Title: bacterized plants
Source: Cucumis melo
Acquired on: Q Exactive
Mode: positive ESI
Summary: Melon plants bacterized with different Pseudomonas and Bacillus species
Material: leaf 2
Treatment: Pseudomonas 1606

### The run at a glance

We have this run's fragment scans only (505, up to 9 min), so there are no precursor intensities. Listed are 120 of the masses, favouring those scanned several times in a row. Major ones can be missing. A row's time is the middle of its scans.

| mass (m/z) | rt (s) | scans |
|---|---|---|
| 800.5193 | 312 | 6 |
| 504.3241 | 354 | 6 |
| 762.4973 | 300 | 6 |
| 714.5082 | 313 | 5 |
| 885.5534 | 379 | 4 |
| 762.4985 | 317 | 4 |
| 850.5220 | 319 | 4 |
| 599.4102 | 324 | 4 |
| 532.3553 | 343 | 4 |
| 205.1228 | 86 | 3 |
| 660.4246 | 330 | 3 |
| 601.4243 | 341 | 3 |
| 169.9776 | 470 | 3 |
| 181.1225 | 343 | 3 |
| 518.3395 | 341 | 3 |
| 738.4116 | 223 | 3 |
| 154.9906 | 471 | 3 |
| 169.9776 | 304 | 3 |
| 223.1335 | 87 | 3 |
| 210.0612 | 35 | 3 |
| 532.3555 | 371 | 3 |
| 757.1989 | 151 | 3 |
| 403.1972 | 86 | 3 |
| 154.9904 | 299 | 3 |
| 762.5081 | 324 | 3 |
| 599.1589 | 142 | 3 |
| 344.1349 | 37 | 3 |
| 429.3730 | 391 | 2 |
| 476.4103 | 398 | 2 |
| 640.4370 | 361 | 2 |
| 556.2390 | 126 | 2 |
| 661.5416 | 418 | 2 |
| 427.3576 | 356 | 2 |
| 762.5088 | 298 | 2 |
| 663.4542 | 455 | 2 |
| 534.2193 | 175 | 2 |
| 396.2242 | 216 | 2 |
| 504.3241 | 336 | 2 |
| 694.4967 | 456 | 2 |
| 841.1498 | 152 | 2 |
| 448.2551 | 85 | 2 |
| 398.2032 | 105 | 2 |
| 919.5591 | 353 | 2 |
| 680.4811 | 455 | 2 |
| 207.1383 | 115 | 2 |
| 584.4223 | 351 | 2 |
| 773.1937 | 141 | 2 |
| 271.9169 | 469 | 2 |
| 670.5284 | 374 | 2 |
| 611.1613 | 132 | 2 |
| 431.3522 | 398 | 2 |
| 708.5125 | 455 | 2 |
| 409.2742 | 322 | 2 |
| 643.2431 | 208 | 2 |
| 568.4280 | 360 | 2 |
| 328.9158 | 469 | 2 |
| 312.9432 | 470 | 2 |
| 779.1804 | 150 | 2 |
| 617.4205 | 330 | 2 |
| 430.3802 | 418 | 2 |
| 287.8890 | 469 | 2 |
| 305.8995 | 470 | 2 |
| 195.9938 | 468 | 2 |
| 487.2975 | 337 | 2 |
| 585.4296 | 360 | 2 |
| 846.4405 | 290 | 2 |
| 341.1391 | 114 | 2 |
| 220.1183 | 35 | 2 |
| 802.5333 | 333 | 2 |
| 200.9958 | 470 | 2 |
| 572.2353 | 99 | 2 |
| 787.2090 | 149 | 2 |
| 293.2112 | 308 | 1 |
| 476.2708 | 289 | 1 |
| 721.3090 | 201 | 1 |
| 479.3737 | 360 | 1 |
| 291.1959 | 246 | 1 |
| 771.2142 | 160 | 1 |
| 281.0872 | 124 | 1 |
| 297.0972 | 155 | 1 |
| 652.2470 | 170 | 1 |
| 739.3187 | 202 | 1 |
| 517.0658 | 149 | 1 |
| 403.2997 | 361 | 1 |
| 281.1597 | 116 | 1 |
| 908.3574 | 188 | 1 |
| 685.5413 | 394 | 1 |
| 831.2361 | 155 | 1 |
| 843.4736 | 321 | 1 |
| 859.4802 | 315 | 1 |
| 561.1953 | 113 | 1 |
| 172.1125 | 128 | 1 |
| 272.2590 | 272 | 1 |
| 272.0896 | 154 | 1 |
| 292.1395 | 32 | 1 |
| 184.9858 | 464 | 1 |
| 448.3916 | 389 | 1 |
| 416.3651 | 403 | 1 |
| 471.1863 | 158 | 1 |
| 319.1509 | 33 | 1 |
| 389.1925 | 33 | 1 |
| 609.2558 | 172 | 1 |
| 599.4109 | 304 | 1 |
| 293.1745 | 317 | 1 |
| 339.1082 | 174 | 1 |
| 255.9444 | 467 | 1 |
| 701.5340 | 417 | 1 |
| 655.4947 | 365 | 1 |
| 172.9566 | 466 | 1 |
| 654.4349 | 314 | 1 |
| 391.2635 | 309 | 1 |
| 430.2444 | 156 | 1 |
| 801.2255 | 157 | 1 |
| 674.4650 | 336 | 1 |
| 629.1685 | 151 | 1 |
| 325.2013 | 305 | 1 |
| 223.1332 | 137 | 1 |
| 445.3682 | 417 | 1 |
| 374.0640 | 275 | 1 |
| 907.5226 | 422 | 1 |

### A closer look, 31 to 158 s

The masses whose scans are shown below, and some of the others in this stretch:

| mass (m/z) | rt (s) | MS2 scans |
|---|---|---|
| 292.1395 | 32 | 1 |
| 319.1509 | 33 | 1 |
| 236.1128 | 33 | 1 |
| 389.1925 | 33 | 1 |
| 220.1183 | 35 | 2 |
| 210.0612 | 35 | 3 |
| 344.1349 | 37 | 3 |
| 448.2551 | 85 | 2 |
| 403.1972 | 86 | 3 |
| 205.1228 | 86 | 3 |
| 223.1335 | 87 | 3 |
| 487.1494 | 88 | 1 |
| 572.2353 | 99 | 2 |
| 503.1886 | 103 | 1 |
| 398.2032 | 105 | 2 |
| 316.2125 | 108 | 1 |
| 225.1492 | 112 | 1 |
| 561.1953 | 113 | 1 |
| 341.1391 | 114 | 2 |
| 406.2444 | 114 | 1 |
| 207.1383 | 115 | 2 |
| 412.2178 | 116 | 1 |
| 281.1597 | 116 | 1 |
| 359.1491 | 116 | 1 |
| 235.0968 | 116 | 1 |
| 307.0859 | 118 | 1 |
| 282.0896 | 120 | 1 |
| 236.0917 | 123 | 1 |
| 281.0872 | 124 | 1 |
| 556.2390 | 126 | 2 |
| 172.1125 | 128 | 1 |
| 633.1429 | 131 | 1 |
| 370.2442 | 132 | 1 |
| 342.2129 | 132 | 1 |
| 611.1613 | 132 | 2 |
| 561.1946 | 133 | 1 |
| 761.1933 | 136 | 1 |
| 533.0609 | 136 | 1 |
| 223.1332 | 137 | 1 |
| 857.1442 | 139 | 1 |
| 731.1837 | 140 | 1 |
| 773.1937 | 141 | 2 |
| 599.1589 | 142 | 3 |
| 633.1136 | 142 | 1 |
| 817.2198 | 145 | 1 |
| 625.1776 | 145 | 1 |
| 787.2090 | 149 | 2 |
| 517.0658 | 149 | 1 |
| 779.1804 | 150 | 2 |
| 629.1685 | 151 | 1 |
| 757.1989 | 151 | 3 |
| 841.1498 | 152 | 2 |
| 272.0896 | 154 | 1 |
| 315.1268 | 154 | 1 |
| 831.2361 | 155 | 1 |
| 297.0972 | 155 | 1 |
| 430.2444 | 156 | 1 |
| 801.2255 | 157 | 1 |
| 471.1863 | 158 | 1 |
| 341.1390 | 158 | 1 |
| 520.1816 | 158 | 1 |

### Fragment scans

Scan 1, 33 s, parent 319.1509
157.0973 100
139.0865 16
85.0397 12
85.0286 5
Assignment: Best ion formula, uncertain: C13H23N2O7+.
Annotated peaks: 85.0286 C4H5O2+; 85.0397 C3H5N2O+; 139.0865 C7H11N2O+ (loss of C6H12O6); 157.0973 C7H13N2O2+ (loss of C6H10O5)

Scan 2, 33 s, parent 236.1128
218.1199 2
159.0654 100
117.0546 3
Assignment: Tentatively triacetin, CC(=O)OCC(COC(C)=O)OC(C)=O (C9H14O6, [M+NH4]+).
Annotated peaks: 159.0654 C7H11O4+ (loss of C2H7NO2)
Candidates for C9H14O6 [M+NH4]+, with the chance of each: triacetin, CC(=O)OCC(COC(C)=O)OC(C)=O: 0.54; 1,1-diacetyloxypropan-2-yl acetate, CC(=O)OC(C)C(OC(C)=O)OC(C)=O: 0.04; not listed: 0.42

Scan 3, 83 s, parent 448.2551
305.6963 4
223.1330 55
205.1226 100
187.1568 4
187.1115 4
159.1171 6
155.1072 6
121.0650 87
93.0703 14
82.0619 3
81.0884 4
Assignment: Best ion formula, uncertain: C21H38NO9+.
Annotated peaks: 93.0703 C7H9+; 121.0650 C8H9O+; 155.1072 C9H15O2+; 159.1171 C12H15+; 187.1115 C13H15O+; 205.1226 C13H17O2+; 223.1330 C13H19O3+

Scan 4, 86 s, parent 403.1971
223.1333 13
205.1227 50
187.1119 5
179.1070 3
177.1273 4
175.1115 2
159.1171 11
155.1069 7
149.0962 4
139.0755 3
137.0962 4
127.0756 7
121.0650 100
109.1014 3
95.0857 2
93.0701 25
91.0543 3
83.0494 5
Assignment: Likely formula C19H30O9 ([M+H]+, ion C19H31O9+).
Annotated peaks: 83.0494 C5H7O+; 93.0701 C7H9+; 121.0650 C8H9O+; 127.0756 C7H11O2+; 155.1069 C9H15O2+; 159.1171 C12H15+; 187.1119 C13H15O+; 205.1227 C13H17O2+ (loss of C6H14O7); 223.1333 C13H19O3+ (loss of C6H12O6)

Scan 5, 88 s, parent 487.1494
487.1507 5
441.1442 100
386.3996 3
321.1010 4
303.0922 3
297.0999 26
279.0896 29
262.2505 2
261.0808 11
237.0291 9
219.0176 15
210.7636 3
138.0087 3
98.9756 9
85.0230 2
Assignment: Neutral losses: CH2O2 to 441.1442. Candidate ion formulas, none certain: C19H27N4O9S+ 0.17.

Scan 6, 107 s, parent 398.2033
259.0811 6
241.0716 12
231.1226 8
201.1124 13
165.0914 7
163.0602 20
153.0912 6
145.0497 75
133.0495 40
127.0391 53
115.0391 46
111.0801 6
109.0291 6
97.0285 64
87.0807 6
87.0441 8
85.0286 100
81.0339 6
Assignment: [M+NH4]+ of C16H28O10; a weak lead is C=C(C)CCOC1OC(COC2OCC(O)C(O)C2O)C(O)C(O)C1O or something close to it. Class: Fatty Acyls.
Annotated peaks: 81.0339 C5H5O+; 85.0286 C4H5O2+; 87.0441 C4H7O2+; 87.0807 C5H11O+; 97.0285 C5H5O2+; 109.0291 C6H5O2+; 111.0801 C7H11O+; 115.0391 C5H7O3+; 127.0391 C6H7O3+; 133.0495 C5H9O4+; 145.0497 C6H9O4+; 153.0912 C9H13O2+; 163.0602 C6H11O5+; 165.0914 C10H13O2+; 201.1124 C10H17O4+ (loss of C6H15NO6); 231.1226 C11H19O5+ (loss of C5H13NO5)
Candidates for C16H28O10 [M+NH4]+, with the chance of each: C=C(C)CCOC1OC(COC2OCC(O)C(O)C2O)C(O)C(O)C1O: 0.08; C=C(C)CCOC1OC(COC2OC(CO)C(O)C2O)C(O)C(O)C1O: 0.05; CCC=CCOC1OC(COC2OCC(O)C(O)C2O)C(O)C(O)C1O: 0.05; not listed: 0.82

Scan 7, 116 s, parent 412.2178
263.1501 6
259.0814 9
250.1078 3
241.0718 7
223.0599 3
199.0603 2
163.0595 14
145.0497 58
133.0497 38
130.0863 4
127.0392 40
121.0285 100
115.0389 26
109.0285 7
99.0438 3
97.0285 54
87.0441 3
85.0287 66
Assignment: [M+NH4]+ of C17H30O10; a weak lead is 3-Hexenylvicianoside, CCC=CCCOC1OC(COC2OCC(O)C(O)C2O)C(O)C(O)C1O or something close to it.
Annotated peaks: 85.0287 C4H5O2+; 97.0285 C5H5O2+; 109.0285 C6H5O2+; 115.0389 C5H7O3+; 121.0285 C7H5O2+; 127.0392 C6H7O3+; 133.0497 C5H9O4+; 145.0497 C6H9O4+; 163.0595 C6H11O5+; 263.1501 C12H23O6+ (loss of C5H11NO4)

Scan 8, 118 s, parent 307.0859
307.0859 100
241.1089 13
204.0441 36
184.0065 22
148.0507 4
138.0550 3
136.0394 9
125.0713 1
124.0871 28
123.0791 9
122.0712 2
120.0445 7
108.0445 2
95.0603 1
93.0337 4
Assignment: Likely Cc1cc(C)nc(NS(=O)(=O)c2ccc(NC=O)cc2)n1 (C13H14N4O3S, [M+H]+). Class: Benzene and substituted derivatives.
Annotated peaks: 93.0337 C6H5O+; 108.0445 C6H6NO+ (loss of C7H9N3O2S); 120.0445 C7H6NO+ (piece *c1ccc(NC=O)cc1); 122.0712 C6H8N3+ (piece *Nc1nc(C)cc(C)n1); 123.0791 C6H9N3+•; 124.0871 C6H10N3+ (piece *Nc1nc(C)cc(C)n1); 136.0394 C7H6NO2+ (loss of C6H9N3OS); 138.0550 C7H8NO2+ (loss of C6H7N3OS); 148.0507 C7H6N3O+ (loss of C6H9NO2S); 184.0065 C7H6NO3S+ (piece *S(=O)(=O)c1ccc(NC=O)cc1); 204.0441 C6H10N3O3S+ (loss of C7H5N); 241.1089 C13H13N4O+ (loss of H2O2S); 307.0859 C13H15N4O3S+ precursor
Candidates for C13H14N4O3S [M+H]+, with the chance of each: Cc1cc(C)nc(NS(=O)(=O)c2ccc(NC=O)cc2)n1: 0.73; not listed: 0.27

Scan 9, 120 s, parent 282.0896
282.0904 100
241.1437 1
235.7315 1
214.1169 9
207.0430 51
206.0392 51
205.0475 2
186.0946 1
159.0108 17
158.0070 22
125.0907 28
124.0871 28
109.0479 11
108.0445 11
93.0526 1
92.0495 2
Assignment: Fragments with one fitting formula: 124.0871 C6H10N3+, 108.0445 C6H6NO+.

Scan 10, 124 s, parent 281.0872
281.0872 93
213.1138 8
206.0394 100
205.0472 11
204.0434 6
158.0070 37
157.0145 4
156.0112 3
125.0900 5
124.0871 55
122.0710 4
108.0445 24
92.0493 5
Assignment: Fragments with one fitting formula: 124.0871 C6H10N3+, 108.0445 C6H6NO+, 92.0493 C6H6N+.

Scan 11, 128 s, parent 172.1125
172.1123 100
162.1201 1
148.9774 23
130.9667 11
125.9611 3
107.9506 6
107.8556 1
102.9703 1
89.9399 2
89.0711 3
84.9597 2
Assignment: Likely inorganic or metal-containing ion.

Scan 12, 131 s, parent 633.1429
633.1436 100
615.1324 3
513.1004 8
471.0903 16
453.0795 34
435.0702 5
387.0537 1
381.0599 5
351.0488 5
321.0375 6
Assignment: [M+Na]+ of C27H30O16; a weak lead is Lutonarin, O=c1cc(-c2ccc(O)c(O)c2)oc2cc(OC3OC(CO)C(O)C(O)C3O)c(C3OC(CO)C(O)C(O)C3O)c(O)c12 or something close to it. Class: Flavonoids.
Annotated peaks: 321.0375 C16H10NaO6+; 435.0702 C21H16NaO9+ (loss of C6H14O7); 453.0795 C21H18NaO10+ (loss of C6H12O6); 471.0903 C21H20NaO11+ (loss of C6H10O5); 513.1004 C23H22NaO12+ (loss of C4H8O4); 615.1324 C27H28NaO15+ (loss of H2O); 633.1436 C27H30NaO16+ precursor
Candidates for C27H30O16 [M+Na]+, with the chance of each: Lutonarin, O=c1cc(-c2ccc(O)c(O)c2)oc2cc(OC3OC(CO)C(O)C(O)C3O)c(C3OC(CO)C(O)C(O)C3O)c(O)c12: 0.20; Meloside L, O=c1cc(-c2ccc(O)c(O)c2)oc2cc(O)c(C3OC(CO)C(O)C(O)C3OC3OC(CO)C(O)C(O)C3O)c(O)c12: 0.06; 2''-O-Galactopyranosylorientin, O=c1cc(-c2ccc(O)c(O)c2)oc2c(C3OC(CO)C(O)C(O)C3OC3OC(CO)C(O)C(O)C3O)c(O)cc(O)c12: 0.04; not listed: 0.70

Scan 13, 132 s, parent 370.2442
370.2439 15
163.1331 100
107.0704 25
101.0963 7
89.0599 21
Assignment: Candidate ion formulas, none certain: C16H36NO8+ 0.87. If right, neutral C16H32O8, [M+NH4]+. Assuming C16H36NO8+: assigned ions: 163.1331 C8H19O3+, 107.0704 C4H11O3+, 101.0963 C6H13O+, 89.0599 C4H9O2+.

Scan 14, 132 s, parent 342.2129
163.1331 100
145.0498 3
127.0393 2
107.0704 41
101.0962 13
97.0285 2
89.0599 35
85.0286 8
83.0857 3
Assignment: Likely CCCCOCCOCCOC1OC(CO)C(O)C(O)C1O or a close isomer (C14H28O8, [M+NH4]+). Class: Organooxygen compounds.
Annotated peaks: 85.0286 C4H5O2+; 89.0599 C4H9O2+; 101.0962 C6H13O+; 107.0704 C4H11O3+; 163.1331 C8H19O3+ (loss of C6H13NO5)

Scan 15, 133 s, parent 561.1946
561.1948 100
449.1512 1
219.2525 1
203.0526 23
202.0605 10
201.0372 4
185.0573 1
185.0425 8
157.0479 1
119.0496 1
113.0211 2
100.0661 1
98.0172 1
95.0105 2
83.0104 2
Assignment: [M+Na]+ of C26H34O12; a weak lead is COc1cc(C(OC2OC(CO)C(O)C(O)C2O)C(CO)Oc2ccc(C=CCO)cc2OC)ccc1O or something close to it. Class: Organooxygen compounds.
Annotated peaks: 83.0104 C2H4NaO2+; 95.0105 C3H4NaO2+; 113.0211 C3H6NaO3+; 157.0479 C5H10NaO4+; 185.0425 C6H10NaO5+; 185.0573 C10H10NaO2+; 201.0372 C6H10NaO6+; 202.0605 C10H11NaO3+•; 203.0526 C6H12NaO6+; 561.1948 C26H34NaO12+ precursor
Candidates for C26H34O12 [M+Na]+, with the chance of each: COc1cc(C(OC2OC(CO)C(O)C(O)C2O)C(CO)Oc2ccc(C=CCO)cc2OC)ccc1O: 0.23; COc1ccc(C(OC2OC(CO)C(O)C(O)C2O)C(CO)Oc2ccc(C=CCO)cc2OC)cc1O: 0.10; Citrusin A, COc1cc(C=CCO)ccc1OC(CO)C(O)c1ccc(OC2OC(CO)C(O)C(O)C2O)c(OC)c1: 0.06; COc1cc(C(O)C(COC2OC(CO)C(O)C(O)C2O)Oc2ccc(C=CCO)cc2OC)ccc1O: 0.05; not listed: 0.56

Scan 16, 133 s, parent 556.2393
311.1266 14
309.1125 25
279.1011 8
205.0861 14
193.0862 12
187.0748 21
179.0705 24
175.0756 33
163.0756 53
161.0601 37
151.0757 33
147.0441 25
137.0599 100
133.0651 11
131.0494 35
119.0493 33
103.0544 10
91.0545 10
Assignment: [M+NH4]+ of C26H34O12; a weak lead is COc1cc(C(OC2OC(CO)C(O)C(O)C2O)C(CO)Oc2ccc(C=CCO)cc2OC)ccc1O or something close to it.
Annotated peaks: 91.0545 C7H7+; 103.0544 C8H7+; 119.0493 C8H7O+; 131.0494 C9H7O+; 133.0651 C9H9O+; 137.0599 C8H9O2+; 147.0441 C9H7O2+; 151.0757 C9H11O2+; 161.0601 C10H9O2+; 163.0756 C10H11O2+; 175.0756 C11H11O2+; 179.0705 C10H11O3+; 187.0748 C12H11O2+; 193.0862 C11H13O3+; 205.0861 C12H13O3+; 279.1011 C18H15O3+

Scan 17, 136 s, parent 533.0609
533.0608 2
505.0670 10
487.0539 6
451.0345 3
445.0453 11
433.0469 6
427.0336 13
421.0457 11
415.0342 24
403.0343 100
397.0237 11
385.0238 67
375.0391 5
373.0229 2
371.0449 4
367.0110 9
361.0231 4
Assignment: Neutral losses: CO to 505.0670. Candidate ion formulas, none certain: C14H22NaO20+ 0.15.

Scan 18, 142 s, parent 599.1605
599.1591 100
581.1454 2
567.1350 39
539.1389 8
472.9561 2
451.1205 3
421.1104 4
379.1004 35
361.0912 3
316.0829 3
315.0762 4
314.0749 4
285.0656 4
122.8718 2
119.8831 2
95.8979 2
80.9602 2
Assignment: Likely formula C24H32O16 ([M+Na]+, ion C24H32NaO16+).
Annotated peaks: 379.1004 C16H20NaO9+; 421.1104 C18H22NaO10+ (loss of C6H10O6); 451.1205 C19H24NaO11+ (loss of C5H8O5); 567.1350 C23H28NaO15+ (loss of CH4O); 581.1454 C24H30NaO15+ (loss of H2O); 599.1591 C24H32NaO16+ precursor

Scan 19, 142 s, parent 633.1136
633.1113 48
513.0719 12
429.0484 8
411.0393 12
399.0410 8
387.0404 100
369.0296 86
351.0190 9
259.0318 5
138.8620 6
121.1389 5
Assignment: Candidate ion formulas, none certain: C31H27ClNaO11+ 0.14.

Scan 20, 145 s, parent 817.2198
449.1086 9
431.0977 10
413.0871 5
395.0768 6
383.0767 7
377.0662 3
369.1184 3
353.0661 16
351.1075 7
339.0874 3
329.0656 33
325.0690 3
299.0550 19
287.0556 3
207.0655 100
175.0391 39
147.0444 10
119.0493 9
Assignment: [M+H]+ of C38H40O20; a weak lead is 7-O-(6-sinapoylglucosyl)isoorientin, COc1cc(C=CC(=O)OCC2OC(Oc3cc4oc(-c5ccc(O)c(O)c5)cc(=O)c4c(O)c3C3OC(CO)C(O)C(O)C3O)C(O)C(O)C2O)cc(OC)c1O or something close to it. Class: Flavonoids.
Annotated peaks: 119.0493 C8H7O+; 147.0444 C9H7O2+; 175.0391 C10H7O3+; 207.0655 C11H11O4+; 299.0550 C16H11O6+; 329.0656 C17H13O7+; 351.1075 C17H19O8+; 353.0661 C19H13O7+; 383.0767 C20H15O8+; 395.0768 C21H15O8+; 413.0871 C21H17O9+; 431.0977 C21H19O10+; 449.1086 C21H21O11+
Candidates for C38H40O20 [M+H]+, with the chance of each: 7-O-(6-sinapoylglucosyl)isoorientin, COc1cc(C=CC(=O)OCC2OC(Oc3cc4oc(-c5ccc(O)c(O)c5)cc(=O)c4c(O)c3C3OC(CO)C(O)C(O)C3O)C(O)C(O)C2O)cc(OC)c1O: 0.27; not listed: 0.73

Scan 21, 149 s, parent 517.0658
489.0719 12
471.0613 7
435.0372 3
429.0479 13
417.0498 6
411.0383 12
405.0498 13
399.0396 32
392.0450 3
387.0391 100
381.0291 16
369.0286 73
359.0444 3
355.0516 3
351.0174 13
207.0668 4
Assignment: Neutral losses: CO to 489.0719. Candidate ion formulas, none certain: C14H22NaO19+ 0.18.

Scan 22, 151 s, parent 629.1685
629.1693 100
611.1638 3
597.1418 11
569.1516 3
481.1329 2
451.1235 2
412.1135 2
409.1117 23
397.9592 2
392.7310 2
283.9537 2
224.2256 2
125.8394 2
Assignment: Likely formula C25H34O17 ([M+Na]+, ion C25H34NaO17+).
Annotated peaks: 569.1516 C25H29O15+; 597.1418 C24H30NaO16+ (loss of CH4O); 629.1693 C25H34NaO17+ precursor

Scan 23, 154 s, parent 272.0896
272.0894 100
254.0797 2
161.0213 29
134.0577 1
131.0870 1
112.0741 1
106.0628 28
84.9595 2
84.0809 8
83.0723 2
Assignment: Likely formula C13H15NO4 ([M+Na]+, ion C13H15NNaO4+).
Annotated peaks: 84.0809 C5H10N+ (loss of C8H5NaO4); 106.0628 C5H9NNa+ (loss of C8H6O4); 134.0577 C6H9NNaO+ (loss of C7H6O3); 161.0213 C7H6NaO3+ (loss of C6H9NO); 254.0797 C13H13NNaO3+ (loss of H2O); 272.0894 C13H15NNaO4+ precursor
Candidates for C13H15NO4 [M+Na]+, with the chance of each: 1-(3-hydroxybenzoyl)piperidine-2-carboxylic acid, O=C(O)C1CCCCN1C(=O)c1cccc(O)c1: 0.17; not listed: 0.83

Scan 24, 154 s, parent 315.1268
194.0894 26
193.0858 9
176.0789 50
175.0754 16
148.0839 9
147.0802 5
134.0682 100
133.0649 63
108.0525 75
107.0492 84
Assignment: Best ion formula, uncertain: C14H20NO7+. The selected precursor is its M+1 isotope peak.

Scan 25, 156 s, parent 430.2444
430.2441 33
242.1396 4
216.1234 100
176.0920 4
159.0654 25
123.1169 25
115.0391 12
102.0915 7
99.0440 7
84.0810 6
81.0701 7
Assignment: Likely COC(=O)CCC(=O)OCCN1C(C)(C)CC(OC(=O)CCC(=O)OC)CC1(C)C (C21H35NO8, [M+H]+). Class: Carboxylic acids and derivatives.
Annotated peaks: 81.0701 C6H9+; 84.0810 C5H10N+ tetrahydropyridinium (piperidine type); 99.0440 C5H7O2+; 102.0915 C5H12NO+; 115.0391 C5H7O3+ (piece *C(=O)CCC(=O)OC); 123.1169 C9H15+; 159.0654 C7H11O4+ (piece *CCOC(=O)CCC(=O)OC); 216.1234 C10H18NO4+; 430.2441 C21H36NO8+ precursor
Candidates for C21H35NO8 [M+H]+, with the chance of each: COC(=O)CCC(=O)OCCN1C(C)(C)CC(OC(=O)CCC(=O)OC)CC1(C)C: 0.78; not listed: 0.22

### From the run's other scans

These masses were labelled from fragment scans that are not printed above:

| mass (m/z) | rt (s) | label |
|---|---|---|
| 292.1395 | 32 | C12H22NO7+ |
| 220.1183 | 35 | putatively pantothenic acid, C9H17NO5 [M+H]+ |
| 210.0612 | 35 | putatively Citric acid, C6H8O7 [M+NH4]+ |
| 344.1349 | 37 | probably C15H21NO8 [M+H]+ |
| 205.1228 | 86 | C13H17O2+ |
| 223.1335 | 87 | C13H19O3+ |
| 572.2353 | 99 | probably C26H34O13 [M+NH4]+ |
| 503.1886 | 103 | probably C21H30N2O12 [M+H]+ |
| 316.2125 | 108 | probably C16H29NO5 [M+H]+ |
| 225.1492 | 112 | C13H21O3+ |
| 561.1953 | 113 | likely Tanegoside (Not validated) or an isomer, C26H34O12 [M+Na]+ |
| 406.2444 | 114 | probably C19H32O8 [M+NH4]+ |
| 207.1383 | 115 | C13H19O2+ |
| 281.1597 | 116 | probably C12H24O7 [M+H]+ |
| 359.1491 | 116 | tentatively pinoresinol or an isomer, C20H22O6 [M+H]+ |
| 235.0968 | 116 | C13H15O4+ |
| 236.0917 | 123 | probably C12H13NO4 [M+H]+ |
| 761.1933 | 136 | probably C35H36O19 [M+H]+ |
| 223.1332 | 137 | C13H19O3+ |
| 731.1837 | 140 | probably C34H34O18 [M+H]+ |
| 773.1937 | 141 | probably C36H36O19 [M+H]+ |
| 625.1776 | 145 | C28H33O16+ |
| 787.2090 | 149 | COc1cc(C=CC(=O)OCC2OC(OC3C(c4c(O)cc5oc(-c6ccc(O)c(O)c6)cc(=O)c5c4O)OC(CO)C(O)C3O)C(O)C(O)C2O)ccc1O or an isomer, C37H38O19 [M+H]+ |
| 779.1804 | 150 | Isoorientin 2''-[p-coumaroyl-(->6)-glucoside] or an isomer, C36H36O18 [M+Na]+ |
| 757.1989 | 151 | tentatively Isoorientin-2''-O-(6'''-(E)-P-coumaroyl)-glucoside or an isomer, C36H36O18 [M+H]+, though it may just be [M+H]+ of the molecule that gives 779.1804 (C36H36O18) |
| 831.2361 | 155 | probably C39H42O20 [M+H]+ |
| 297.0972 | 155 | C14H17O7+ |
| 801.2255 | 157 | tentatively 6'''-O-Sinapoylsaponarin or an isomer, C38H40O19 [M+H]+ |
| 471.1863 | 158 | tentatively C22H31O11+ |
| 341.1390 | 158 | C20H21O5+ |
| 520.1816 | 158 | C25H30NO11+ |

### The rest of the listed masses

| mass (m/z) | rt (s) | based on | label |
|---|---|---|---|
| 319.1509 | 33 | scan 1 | tentatively C13H23N2O7+ |
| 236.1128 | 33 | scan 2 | tentatively triacetin, C9H14O6 [M+NH4]+ |
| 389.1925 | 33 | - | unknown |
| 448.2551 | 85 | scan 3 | tentatively C21H38NO9+ |
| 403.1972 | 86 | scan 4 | probably C19H30O9 [M+H]+ |
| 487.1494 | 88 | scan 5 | unknown |
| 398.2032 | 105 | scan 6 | tentatively C=C(C)CCOC1OC(COC2OCC(O)C(O)C2O)C(O)C(O)C1O or an isomer, C16H28O10 [M+NH4]+ |
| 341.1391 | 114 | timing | probably [M+H-H2O]+ of the molecule that gives 359.1491 (tentatively pinoresinol or an isomer) |
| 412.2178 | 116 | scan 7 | tentatively 3-Hexenylvicianoside or an isomer, C17H30O10 [M+NH4]+ |
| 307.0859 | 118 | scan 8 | likely Cc1cc(C)nc(NS(=O)(=O)c2ccc(NC=O)cc2)n1, C13H14N4O3S [M+H]+ |
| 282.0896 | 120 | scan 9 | unknown |
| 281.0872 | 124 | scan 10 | unknown |
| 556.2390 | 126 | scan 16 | tentatively COc1cc(C(OC2OC(CO)C(O)C(O)C2O)C(CO)Oc2ccc(C=CCO)cc2OC)ccc1O or an isomer, C26H34O12 [M+NH4]+ |
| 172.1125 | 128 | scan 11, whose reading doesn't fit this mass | unknown |
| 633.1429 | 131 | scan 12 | tentatively Lutonarin or an isomer, C27H30O16 [M+Na]+ |
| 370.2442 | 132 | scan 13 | unknown |
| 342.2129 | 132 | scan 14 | likely CCCCOCCOCCOC1OC(CO)C(O)C(O)C1O or an isomer, C14H28O8 [M+NH4]+, usually a lab contaminant |
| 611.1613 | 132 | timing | probably [M+H]+ of the molecule that gives 633.1429 (tentatively Lutonarin or an isomer) |
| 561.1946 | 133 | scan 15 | tentatively COc1cc(C(OC2OC(CO)C(O)C(O)C2O)C(CO)Oc2ccc(C=CCO)cc2OC)ccc1O or an isomer, C26H34O12 [M+Na]+ |
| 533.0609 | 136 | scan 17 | unknown |
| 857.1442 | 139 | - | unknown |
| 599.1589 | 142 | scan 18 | probably C24H32O16 [M+Na]+ |
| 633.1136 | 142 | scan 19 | unknown |
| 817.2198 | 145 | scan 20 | tentatively 7-O-(6-sinapoylglucosyl)isoorientin or an isomer, C38H40O20 [M+H]+ |
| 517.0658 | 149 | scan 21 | unknown |
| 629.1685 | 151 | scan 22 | probably C25H34O17 [M+Na]+ |
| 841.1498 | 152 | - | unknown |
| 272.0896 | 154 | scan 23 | probably C13H15NO4 [M+Na]+ |
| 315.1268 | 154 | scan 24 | perhaps an isotope peak of C14H20NO7+ |
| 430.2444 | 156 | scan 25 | likely COC(=O)CCC(=O)OCCN1C(C)(C)CC(OC(=O)CCC(=O)OC)CC1(C)C, C21H35NO8 [M+H]+, usually a lab contaminant |

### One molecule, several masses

- At 116 s, 2 masses probably come from one molecule, tentatively pinoresinol or an isomer (C20H22O6): 359.1491 [M+H]+ and 341.1391 [M+H-H2O]+.
- At 131 s, 2 masses probably come from one molecule, tentatively Lutonarin or an isomer (C27H30O16): 633.1429 [M+Na]+ and 611.1613 [M+H]+.